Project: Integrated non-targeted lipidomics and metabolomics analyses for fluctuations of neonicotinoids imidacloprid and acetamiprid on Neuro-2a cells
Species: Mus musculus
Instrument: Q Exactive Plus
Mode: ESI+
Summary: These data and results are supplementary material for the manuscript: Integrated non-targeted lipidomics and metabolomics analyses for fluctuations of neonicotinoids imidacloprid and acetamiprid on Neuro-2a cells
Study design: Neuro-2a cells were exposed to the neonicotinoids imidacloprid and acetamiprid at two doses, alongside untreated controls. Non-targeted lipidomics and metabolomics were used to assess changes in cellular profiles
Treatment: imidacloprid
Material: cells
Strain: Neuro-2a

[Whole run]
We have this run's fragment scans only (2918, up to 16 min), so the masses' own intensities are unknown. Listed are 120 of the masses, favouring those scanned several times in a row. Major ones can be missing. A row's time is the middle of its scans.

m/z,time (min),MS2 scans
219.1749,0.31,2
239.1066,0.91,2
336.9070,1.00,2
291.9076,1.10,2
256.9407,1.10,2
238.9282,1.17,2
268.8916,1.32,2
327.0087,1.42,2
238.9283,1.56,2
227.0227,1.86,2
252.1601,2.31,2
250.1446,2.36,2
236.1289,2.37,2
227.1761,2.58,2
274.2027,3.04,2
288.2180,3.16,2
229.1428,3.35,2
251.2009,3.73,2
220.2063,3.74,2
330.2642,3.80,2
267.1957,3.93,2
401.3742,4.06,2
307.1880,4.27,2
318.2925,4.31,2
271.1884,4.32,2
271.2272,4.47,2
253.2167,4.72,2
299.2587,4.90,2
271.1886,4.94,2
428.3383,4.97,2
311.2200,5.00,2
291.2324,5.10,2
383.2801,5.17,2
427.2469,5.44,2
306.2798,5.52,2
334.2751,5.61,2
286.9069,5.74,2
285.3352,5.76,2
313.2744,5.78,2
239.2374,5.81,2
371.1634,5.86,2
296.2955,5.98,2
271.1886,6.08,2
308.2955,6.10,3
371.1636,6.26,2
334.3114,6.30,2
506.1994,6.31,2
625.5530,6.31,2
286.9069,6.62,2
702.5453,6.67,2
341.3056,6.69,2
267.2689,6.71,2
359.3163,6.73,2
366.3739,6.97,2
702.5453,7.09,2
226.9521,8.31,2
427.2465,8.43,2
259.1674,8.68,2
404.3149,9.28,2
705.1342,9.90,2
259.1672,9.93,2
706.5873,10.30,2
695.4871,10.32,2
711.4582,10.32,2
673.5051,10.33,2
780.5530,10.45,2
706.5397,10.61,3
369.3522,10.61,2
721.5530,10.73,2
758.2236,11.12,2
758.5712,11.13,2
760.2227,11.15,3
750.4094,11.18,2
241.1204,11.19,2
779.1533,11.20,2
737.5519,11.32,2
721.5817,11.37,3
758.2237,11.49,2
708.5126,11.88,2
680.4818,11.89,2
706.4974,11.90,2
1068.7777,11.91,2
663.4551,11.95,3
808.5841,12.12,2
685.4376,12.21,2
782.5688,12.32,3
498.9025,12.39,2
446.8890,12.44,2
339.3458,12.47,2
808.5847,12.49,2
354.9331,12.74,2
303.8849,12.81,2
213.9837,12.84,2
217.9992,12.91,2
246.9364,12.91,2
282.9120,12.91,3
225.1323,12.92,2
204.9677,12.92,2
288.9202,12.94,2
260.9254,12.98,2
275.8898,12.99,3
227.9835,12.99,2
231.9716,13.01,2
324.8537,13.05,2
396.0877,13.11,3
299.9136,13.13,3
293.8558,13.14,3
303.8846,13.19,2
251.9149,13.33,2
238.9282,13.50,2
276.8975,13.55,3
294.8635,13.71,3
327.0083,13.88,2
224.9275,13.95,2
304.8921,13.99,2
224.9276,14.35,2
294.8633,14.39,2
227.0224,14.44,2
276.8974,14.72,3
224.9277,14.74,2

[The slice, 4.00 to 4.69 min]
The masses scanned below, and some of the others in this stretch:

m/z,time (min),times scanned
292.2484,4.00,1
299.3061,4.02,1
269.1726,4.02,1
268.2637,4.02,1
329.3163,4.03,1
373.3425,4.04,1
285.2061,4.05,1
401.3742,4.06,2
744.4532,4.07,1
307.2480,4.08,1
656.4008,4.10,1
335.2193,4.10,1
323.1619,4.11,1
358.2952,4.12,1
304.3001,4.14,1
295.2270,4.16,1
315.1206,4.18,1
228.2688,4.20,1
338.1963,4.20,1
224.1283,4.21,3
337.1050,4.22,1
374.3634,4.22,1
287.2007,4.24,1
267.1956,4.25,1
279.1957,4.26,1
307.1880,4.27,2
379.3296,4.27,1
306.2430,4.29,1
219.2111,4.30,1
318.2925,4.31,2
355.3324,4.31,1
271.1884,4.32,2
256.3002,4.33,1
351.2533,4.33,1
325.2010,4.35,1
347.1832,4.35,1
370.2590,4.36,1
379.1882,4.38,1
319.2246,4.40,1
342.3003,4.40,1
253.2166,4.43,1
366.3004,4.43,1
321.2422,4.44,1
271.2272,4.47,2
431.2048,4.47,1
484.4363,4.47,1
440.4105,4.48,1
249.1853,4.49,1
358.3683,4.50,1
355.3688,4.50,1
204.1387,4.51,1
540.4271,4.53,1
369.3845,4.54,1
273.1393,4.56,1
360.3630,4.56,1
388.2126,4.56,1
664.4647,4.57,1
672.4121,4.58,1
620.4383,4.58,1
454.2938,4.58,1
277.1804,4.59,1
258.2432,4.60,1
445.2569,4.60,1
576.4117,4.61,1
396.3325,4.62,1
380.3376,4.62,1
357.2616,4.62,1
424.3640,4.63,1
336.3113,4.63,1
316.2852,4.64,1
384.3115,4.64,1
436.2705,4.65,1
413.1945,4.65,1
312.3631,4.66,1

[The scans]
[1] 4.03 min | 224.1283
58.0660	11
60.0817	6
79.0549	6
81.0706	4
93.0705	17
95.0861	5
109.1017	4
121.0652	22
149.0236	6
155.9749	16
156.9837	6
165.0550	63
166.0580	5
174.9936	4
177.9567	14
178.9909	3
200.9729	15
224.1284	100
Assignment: Ion formula probably C12H18NO3+.
Peaks: 58.0660: C3H8N+; 60.0817: C3H10N+; 79.0549: C6H7+; 81.0706: C6H9+; 93.0705: C7H9+; 95.0861: C7H11+; 109.1017: C8H13+; 121.0652: C8H9O+; 165.0550: C9H9O3+; 224.1284: precursor

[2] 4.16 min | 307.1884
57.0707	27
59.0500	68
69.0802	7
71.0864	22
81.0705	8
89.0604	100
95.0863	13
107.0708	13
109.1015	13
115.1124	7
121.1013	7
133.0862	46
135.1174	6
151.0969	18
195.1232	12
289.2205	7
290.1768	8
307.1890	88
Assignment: Ion formula probably C16H28NaO4+. The call may need more than this one scan.
Peaks: 57.0707: C4H9+; 59.0500: C3H7O+; 71.0864: C5H11+; 81.0705: C6H9+; 95.0863: C7H11+; 107.0708: C4H11O3+; 109.1015: C8H13+; 115.1124: C7H15O+; 121.1013: C9H13+; 135.1174: C10H15+; 151.0969: C6H15O4+; 307.1890: precursor

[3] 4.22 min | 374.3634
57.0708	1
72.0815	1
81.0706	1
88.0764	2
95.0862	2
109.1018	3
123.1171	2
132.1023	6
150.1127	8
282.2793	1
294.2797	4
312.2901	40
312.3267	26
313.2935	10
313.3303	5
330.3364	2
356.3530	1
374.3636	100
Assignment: The ion is C22H48NO3+.
Peaks: 88.0764: C4H10NO+; 95.0862: C7H11+; 109.1018: C8H13+; 132.1023: C6H14NO2+; 150.1127: C6H16NO3+; 294.2797: C19H36NO+; 312.2901: C19H38NO2+; 312.3267: C20H42NO+; 374.3636: precursor

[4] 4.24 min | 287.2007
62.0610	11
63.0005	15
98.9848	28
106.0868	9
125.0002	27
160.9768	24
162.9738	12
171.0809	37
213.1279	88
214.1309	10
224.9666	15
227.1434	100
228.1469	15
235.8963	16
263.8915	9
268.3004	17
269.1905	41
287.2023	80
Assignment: The ion is C19H27O2+.
Peaks: 171.0809: C12H11O+; 213.1279: C15H17O+; 227.1434: C16H19O+; 269.1905: C19H25O+; 287.2023: precursor

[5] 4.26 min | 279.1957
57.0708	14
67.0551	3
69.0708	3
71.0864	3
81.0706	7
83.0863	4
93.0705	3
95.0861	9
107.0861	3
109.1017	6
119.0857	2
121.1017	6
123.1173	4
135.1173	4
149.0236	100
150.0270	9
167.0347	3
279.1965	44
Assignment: Tentative formulas, best first: C17H27O3+ 0.77. If C17H27O3+: peaks explained: 135.1173 C10H15+, 123.1173 C9H15+, 121.1017 C9H13+, 109.1017 C8H13+, 95.0861 C7H11+, 81.0706 C6H9+, 57.0708 C4H9+. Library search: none.

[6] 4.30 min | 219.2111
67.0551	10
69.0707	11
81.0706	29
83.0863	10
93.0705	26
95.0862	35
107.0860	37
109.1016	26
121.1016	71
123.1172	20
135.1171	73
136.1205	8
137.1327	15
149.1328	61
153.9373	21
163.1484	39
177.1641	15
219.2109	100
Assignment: The ion is C16H27+.
Peaks: 67.0551: C5H7+; 69.0707: C5H9+; 81.0706: C6H9+; 83.0863: C6H11+; 93.0705: C7H9+; 95.0862: C7H11+; 107.0860: C8H11+; 109.1016: C8H13+; 121.1016: C9H13+; 123.1172: C9H15+; 135.1171: C10H15+; 137.1327: C10H17+; 149.1328: C11H17+; 163.1484: C12H19+; 177.1641: C13H21+; 219.2109: precursor

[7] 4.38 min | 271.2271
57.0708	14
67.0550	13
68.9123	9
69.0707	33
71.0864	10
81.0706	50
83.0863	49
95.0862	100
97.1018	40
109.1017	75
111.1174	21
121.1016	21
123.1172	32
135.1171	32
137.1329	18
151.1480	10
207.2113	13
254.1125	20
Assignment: C16H31O3+; most likely C16H30O3 as [M+H]+. No structure assigned. Class: Fatty Acyls.
Peaks: 57.0708: C4H9+; 67.0550: C5H7+; 69.0707: C5H9+; 71.0864: C5H11+; 81.0706: C6H9+; 83.0863: C6H11+; 95.0862: C7H11+; 97.1018: C7H13+; 109.1017: C8H13+; 111.1174: C8H15+; 121.1016: C9H13+; 123.1172: C9H15+; 135.1171: C10H15+; 137.1329: C10H17+; 151.1480: C11H19+; 207.2113: C15H27+

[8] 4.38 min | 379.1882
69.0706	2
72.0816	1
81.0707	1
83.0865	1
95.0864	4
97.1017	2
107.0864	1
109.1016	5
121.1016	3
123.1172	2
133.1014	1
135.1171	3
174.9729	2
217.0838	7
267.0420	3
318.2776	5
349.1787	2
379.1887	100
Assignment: C22H28NaO4+; most likely C22H28O4 as [M+Na]+. No structure assigned.
Peaks: 69.0706: C5H9+; 81.0707: C6H9+; 83.0865: C6H11+; 95.0864: C7H11+; 97.1017: C7H13+; 107.0864: C8H11+; 109.1016: C8H13+; 121.1016: C9H13+; 123.1172: C9H15+; 133.1014: C10H13+; 135.1171: C10H15+; 217.0838: C11H14NaO3+; 349.1787: C21H26NaO3+; 379.1887: precursor

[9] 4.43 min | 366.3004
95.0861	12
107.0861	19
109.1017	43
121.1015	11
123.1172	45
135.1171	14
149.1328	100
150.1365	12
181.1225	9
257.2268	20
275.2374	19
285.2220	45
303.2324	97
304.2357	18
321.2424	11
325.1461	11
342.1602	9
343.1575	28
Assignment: C22H40NO3+; most likely C22H36O3 as [M+NH4]+. No structure assigned. Class: Prenol lipids.
Peaks: 95.0861: C7H11+; 107.0861: C8H11+; 109.1017: C8H13+; 121.1015: C9H13+; 123.1172: C9H15+; 135.1171: C10H15+; 149.1328: C11H17+; 181.1225: C11H17O2+; 257.2268: C19H29+; 275.2374: C19H31O+; 285.2220: C20H29O+; 303.2324: C20H31O2+

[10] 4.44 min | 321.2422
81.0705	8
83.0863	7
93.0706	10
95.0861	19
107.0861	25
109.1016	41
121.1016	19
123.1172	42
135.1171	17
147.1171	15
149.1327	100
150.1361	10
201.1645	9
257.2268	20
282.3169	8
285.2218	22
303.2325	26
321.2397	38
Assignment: The ion is C20H33O3+. Class: Prenol lipids.
Peaks: 81.0705: C6H9+; 83.0863: C6H11+; 93.0706: C7H9+; 95.0861: C7H11+; 107.0861: C8H11+; 109.1016: C8H13+; 121.1016: C9H13+; 123.1172: C9H15+; 135.1171: C10H15+; 147.1171: C11H15+; 149.1327: C11H17+; 201.1645: C15H21+; 257.2268: C19H29+; 285.2218: C20H29O+; 303.2325: C20H31O2+

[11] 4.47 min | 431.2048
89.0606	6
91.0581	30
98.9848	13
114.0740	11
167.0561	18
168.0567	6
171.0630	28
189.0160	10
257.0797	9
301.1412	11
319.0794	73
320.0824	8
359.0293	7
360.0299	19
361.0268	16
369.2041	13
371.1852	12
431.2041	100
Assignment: C22H32NaO7+; most likely C22H32O7 as [M+Na]+. No structure assigned.
Peaks: 89.0606: C4H9O2+; 167.0561: C5H11O6+; 171.0630: C6H12NaO4+; 189.0160: C8H6NaO4+; 257.0797: C13H14NaO4+; 301.1412: C16H22NaO4+; 319.0794: C14H16NaO7+; 369.2041: C21H30NaO4+; 371.1852: C20H28NaO5+; 431.2041: precursor

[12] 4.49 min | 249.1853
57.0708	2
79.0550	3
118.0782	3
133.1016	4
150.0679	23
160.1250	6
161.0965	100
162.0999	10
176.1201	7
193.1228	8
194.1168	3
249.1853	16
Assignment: The ion is C16H25O2+.
Peaks: 150.0679: C9H10O2+•; 161.0965: C11H13O+; 193.1228: C12H17O2+; 249.1853: precursor

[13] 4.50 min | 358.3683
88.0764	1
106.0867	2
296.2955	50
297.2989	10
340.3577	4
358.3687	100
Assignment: The ion is C22H48NO2+.
Peaks: 296.2955: C19H38NO+; 340.3577: C22H46NO+; 358.3687: precursor

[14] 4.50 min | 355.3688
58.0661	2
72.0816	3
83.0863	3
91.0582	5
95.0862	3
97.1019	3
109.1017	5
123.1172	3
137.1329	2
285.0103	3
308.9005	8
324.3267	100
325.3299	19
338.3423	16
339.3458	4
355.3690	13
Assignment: C22H47N2O+; most likely C22H46N2O as [M+H]+. No structure assigned.
Peaks: 109.1017: C8H13+; 324.3267: C21H42NO+; 338.3423: C22H44NO+; 355.3690: precursor
Structure candidates for C22H46N2O [M+H]+, most likely first: 18% N-[3-(methylamino)propyl]octadecanamide, CCCCCCCCCCCCCCCCCC(=O)NCCCNC; 82% something else

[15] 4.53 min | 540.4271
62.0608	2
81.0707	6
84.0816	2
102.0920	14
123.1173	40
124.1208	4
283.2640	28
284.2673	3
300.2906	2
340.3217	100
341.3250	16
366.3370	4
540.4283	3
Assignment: The ion is C31H58NO6+. Class: Fatty Acyls.
Peaks: 81.0707: C6H9+; 102.0920: C5H12NO+; 123.1173: C9H15+; 283.2640: C18H35O2+; 340.3217: C21H42NO2+; 366.3370: C23H44NO2+; 540.4283: precursor

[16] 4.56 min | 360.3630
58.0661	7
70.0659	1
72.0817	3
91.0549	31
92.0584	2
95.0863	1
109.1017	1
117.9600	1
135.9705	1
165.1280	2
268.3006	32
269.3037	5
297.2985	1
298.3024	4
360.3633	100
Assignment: Cetalkonium, CCCCCCCCCCCCCCCC[N+](C)(C)Cc1ccccc1 or a close isomer (C25H46N, [M]+). Class: Benzene and substituted derivatives.
Peaks: 58.0661: C3H8N+; 72.0817: C4H10N+; 91.0549: C7H7+; 268.3006: C18H38N+; 360.3633: precursor

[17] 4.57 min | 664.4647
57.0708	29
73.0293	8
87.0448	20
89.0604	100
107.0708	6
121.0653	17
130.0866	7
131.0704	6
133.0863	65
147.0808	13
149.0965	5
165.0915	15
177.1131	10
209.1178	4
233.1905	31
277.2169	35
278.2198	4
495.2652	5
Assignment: The ion is C34H66NO11+.
Peaks: 57.0708: C4H9+; 73.0293: C3H5O2+; 87.0448: C4H7O2+; 89.0604: C4H9O2+; 107.0708: C4H11O3+; 121.0653: C8H9O+; 131.0704: C6H11O3+; 133.0863: C6H13O3+; 147.0808: C10H11O+; 149.0965: C10H13O+; 165.0915: C10H13O2+; 177.1131: C8H17O4+; 233.1905: C16H25O+; 277.2169: C18H29O2+

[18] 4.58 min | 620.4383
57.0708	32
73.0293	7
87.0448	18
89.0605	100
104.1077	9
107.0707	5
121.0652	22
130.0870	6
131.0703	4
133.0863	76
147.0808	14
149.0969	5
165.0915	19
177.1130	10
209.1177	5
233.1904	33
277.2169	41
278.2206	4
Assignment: The ion is C32H62NO10+.
Peaks: 57.0708: C4H9+; 73.0293: C3H5O2+; 87.0448: C4H7O2+; 89.0605: C4H9O2+; 107.0707: C4H11O3+; 121.0652: C8H9O+; 131.0703: C6H11O3+; 133.0863: C6H13O3+; 147.0808: C10H11O+; 149.0969: C10H13O+; 165.0915: C10H13O2+; 177.1130: C8H17O4+; 209.1177: C12H17O3+; 233.1904: C16H25O+; 277.2169: C18H29O2+

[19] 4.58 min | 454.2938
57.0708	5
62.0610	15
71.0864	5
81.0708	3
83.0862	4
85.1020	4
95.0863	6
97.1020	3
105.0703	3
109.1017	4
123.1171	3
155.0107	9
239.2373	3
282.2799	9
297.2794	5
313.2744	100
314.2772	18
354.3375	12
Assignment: [M+H]+ of LPE 16:0, C21H44NO7P (rule-based lipid annotation). The spectrum gives chain length, not branching or attachment site.
Peaks: 57.0708: C4H9+; 62.0610: C2H8NO+; 71.0864: C5H11+; 85.1020: C6H13+; 95.0863: C7H11+; 155.0107: C3H8O5P+; 282.2799: C18H36NO+; 297.2794: C19H37O2+; 313.2744: C19H37O3+

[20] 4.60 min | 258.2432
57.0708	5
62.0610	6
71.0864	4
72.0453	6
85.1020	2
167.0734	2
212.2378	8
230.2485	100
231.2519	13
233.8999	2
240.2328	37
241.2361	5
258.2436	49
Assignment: C15H32NO2+; most likely C15H31NO2 as [M+H]+. No structure assigned.
Peaks: 57.0708: C4H9+; 62.0610: C2H8NO+; 72.0453: C3H6NO+; 212.2378: C14H30N+; 230.2485: C14H32NO+; 240.2328: C15H30NO+; 258.2436: precursor

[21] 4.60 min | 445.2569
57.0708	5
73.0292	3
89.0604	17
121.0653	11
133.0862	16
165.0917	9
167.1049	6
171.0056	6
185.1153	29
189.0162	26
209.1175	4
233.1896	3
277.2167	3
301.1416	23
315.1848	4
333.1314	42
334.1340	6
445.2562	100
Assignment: C24H38NaO6+; most likely C24H38O6 as [M+Na]+. No structure assigned.
Peaks: 57.0708: C4H9+; 73.0292: C3H5O2+; 121.0653: C8H9O+; 165.0917: C10H13O2+; 167.1049: C8H16NaO2+; 185.1153: C8H18NaO3+; 189.0162: C8H6NaO4+; 209.1175: C12H17O3+; 233.1896: C14H26NaO+; 277.2167: C18H29O2+; 301.1416: C16H22NaO4+; 333.1314: C16H22NaO6+; 445.2562: precursor

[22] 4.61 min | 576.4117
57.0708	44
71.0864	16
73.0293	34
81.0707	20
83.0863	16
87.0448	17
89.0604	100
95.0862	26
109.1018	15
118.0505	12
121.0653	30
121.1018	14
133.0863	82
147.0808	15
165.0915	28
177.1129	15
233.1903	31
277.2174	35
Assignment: The ion is C30H58NO9+.
Peaks: 57.0708: C4H9+; 71.0864: C5H11+; 73.0293: C3H5O2+; 81.0707: C6H9+; 83.0863: C6H11+; 87.0448: C4H7O2+; 89.0604: C4H9O2+; 95.0862: C7H11+; 109.1018: C8H13+; 121.0653: C8H9O+; 121.1018: C9H13+; 133.0863: C6H13O3+; 147.0808: C10H11O+; 165.0915: C10H13O2+; 177.1129: C8H17O4+; 233.1903: C16H25O+; 277.2174: C18H29O2+

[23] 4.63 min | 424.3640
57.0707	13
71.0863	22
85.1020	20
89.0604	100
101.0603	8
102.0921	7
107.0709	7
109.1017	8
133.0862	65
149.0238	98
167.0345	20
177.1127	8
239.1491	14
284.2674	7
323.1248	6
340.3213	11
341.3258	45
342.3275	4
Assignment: [M+NH4]+ of C22H46O6; probably Laureth-5, CCCCCCCCCCCCOCCOCCOCCOCCOCCO or a near isomer. Class: Organooxygen compounds.
Peaks: 57.0707: C4H9+; 71.0863: C5H11+; 85.1020: C6H13+; 101.0603: C5H9O2+; 107.0709: C4H11O3+; 109.1017: C8H13+; 239.1491: C10H23O6+; 340.3213: C21H42NO2+
Structure candidates for C22H46O6 [M+NH4]+, most likely first: 23% Laureth-5, CCCCCCCCCCCCOCCOCCOCCOCCOCCO; 16% CCCCCCCCCCC(C)OCCOCCOCCOCCOCCO; 5% CCCCCCCCCC(CC)OCCOCCOCCOCCOCCO; 4% CCCCCCCC(CCCC)OCCOCCOCCOCCOCCO; 52% something else

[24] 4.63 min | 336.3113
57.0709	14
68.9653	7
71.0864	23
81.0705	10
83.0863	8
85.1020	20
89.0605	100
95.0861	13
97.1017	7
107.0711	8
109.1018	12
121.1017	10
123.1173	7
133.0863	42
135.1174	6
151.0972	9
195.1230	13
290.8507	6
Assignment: [M+NH4]+ of C18H38O4; probably Triethylene Glycol Monododecyl Ether, CCCCCCCCCCCCOCCOCCOCCO or a near isomer. Class: Organooxygen compounds.
Peaks: 57.0709: C4H9+; 71.0864: C5H11+; 81.0705: C6H9+; 83.0863: C6H11+; 85.1020: C6H13+; 95.0861: C7H11+; 97.1017: C7H13+; 107.0711: C4H11O3+; 109.1018: C8H13+; 121.1017: C9H13+; 123.1173: C9H15+; 135.1174: C10H15+; 151.0972: C6H15O4+

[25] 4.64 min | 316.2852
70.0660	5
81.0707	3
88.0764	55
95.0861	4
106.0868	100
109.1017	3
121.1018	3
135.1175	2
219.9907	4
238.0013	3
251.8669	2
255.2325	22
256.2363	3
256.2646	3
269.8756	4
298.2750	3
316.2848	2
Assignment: [M+H]+ of C18H37NO3; probably N,N-bis(2-hydroxyethyl)tetradecanamide, CCCCCCCCCCCCCC(=O)N(CCO)CCO or a near isomer. Class: Fatty Acyls.
Peaks: 70.0660: C4H8N+; 88.0764: C4H10NO+; 106.0868: C4H12NO2+; 255.2325: C16H31O2+; 316.2848: precursor

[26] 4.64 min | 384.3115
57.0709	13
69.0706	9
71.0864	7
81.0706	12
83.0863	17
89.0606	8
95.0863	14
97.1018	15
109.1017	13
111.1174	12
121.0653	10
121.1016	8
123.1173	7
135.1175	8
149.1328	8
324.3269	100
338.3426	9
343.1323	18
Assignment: Ion formula probably C22H42NO4+.
Peaks: 57.0709: C4H9+; 69.0706: C5H9+; 71.0864: C5H11+; 81.0706: C6H9+; 83.0863: C6H11+; 95.0863: C7H11+; 97.1018: C7H13+; 109.1017: C8H13+; 111.1174: C8H15+; 121.0653: C8H9O+; 121.1016: C9H13+; 123.1173: C9H15+; 135.1175: C10H15+; 149.1328: C11H17+

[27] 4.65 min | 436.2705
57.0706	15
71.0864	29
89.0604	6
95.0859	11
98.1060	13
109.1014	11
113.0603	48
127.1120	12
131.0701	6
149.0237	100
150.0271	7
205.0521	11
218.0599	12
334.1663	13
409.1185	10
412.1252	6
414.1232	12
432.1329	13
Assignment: Ion formula probably C24H38NO6+.
Peaks: 57.0706: C4H9+; 71.0864: C5H11+; 95.0859: C7H11+; 109.1014: C8H13+; 113.0603: C6H9O2+; 127.1120: C8H15O+; 131.0701: C6H11O3+; 149.0237: C8H5O3+; 334.1663: C18H24NO5+

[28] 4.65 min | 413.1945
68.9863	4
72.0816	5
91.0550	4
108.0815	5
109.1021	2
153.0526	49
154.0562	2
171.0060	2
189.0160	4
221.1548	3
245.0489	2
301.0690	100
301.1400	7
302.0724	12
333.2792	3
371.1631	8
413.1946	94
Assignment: C22H30NaO6+; most likely C22H30O6 as [M+Na]+. No structure assigned. Class: Benzene and substituted derivatives.
Peaks: 91.0550: C7H7+; 153.0526: C6H10NaO3+; 189.0160: C8H6NaO4+; 301.0690: C14H14NaO6+; 413.1946: precursor

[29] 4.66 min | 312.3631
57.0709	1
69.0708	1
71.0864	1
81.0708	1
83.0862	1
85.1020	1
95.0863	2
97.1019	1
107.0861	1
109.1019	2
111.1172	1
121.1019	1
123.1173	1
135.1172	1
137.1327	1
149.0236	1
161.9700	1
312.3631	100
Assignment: The ion is C21H46N+.

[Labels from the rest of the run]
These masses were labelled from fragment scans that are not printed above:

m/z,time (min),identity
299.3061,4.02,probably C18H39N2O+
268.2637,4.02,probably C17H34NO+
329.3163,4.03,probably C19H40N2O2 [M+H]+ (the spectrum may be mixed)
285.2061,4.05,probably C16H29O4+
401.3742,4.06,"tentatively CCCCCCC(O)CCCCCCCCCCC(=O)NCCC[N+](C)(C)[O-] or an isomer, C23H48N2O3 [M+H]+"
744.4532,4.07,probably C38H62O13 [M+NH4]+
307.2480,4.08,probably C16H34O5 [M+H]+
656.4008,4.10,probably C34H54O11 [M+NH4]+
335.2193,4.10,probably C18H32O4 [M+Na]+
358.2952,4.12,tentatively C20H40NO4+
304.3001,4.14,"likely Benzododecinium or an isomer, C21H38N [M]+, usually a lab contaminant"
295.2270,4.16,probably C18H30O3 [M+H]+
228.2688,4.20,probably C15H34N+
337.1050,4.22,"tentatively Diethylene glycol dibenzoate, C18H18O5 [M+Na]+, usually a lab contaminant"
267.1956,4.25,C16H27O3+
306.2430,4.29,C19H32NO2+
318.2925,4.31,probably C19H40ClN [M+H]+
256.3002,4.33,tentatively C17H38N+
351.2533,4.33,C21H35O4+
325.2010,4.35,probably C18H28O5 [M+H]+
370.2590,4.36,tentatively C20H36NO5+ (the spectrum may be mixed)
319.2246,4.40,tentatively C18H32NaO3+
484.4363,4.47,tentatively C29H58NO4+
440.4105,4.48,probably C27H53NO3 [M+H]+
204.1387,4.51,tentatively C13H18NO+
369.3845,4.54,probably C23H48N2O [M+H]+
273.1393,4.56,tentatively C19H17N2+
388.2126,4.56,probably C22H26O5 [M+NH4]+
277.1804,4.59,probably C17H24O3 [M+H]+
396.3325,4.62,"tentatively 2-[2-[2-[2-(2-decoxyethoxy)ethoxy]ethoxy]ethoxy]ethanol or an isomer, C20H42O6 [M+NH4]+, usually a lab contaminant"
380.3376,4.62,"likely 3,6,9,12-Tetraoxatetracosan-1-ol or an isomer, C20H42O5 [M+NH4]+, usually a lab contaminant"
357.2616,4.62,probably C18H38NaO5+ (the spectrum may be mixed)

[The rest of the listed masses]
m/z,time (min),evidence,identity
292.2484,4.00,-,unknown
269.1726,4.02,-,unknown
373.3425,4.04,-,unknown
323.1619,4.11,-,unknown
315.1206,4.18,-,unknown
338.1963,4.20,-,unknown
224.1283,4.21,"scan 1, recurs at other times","tentatively C12H18NO3+ (perhaps background, or a peak's tail)"
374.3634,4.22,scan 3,C22H48NO3+
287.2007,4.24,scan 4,C19H27O2+
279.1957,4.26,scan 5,unknown
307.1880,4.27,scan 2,tentatively C16H28NaO4+
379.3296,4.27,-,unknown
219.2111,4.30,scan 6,C16H27+
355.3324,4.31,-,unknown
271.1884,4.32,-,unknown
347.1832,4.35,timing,probably [M+Na]+ of the molecule that gives 325.2010 (C18H28O5)
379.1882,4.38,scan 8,probably C22H28O4 [M+Na]+
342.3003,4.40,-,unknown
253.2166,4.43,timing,probably [M+H-H2O]+ of the molecule that gives 271.2272 (C16H30O3)
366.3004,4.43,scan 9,probably C22H36O3 [M+NH4]+
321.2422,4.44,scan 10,C20H33O3+
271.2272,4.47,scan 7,probably C16H30O3 [M+H]+
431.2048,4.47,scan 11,probably C22H32O7 [M+Na]+
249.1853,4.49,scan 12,C16H25O2+
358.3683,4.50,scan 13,C22H48NO2+
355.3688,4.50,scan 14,probably C22H46N2O [M+H]+
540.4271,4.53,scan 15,C31H58NO6+
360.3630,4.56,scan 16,"Cetalkonium or an isomer, C25H46N [M]+, usually a lab contaminant"
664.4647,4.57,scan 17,C34H66NO11+
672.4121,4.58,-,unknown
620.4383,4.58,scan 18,C32H62NO10+
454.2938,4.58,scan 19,"LPE 16:0, C21H44NO7P [M+H]+"
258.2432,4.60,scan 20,probably C15H31NO2 [M+H]+
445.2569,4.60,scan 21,probably C24H38O6 [M+Na]+
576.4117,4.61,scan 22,C30H58NO9+
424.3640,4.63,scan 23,"likely Laureth-5 or an isomer, C22H46O6 [M+NH4]+, usually a lab contaminant"
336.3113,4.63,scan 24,"likely Triethylene Glycol Monododecyl Ether or an isomer, C18H38O4 [M+NH4]+, usually a lab contaminant"
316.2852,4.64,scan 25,"likely N,N-bis(2-hydroxyethyl)tetradecanamide or an isomer, C18H37NO3 [M+H]+, usually a lab contaminant"
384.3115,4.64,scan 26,tentatively C22H42NO4+
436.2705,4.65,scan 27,tentatively C24H38NO6+
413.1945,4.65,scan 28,probably C22H30O6 [M+Na]+
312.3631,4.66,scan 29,probably C21H46N+

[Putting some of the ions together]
- At 4.35 min, 2 masses probably come from one molecule, C18H28O5: 325.2010 [M+H]+ and 347.1832 [M+Na]+.
- At 4.47 min, 2 masses probably come from one molecule, C16H30O3: 271.2272 [M+H]+ and 253.2166 [M+H-H2O]+.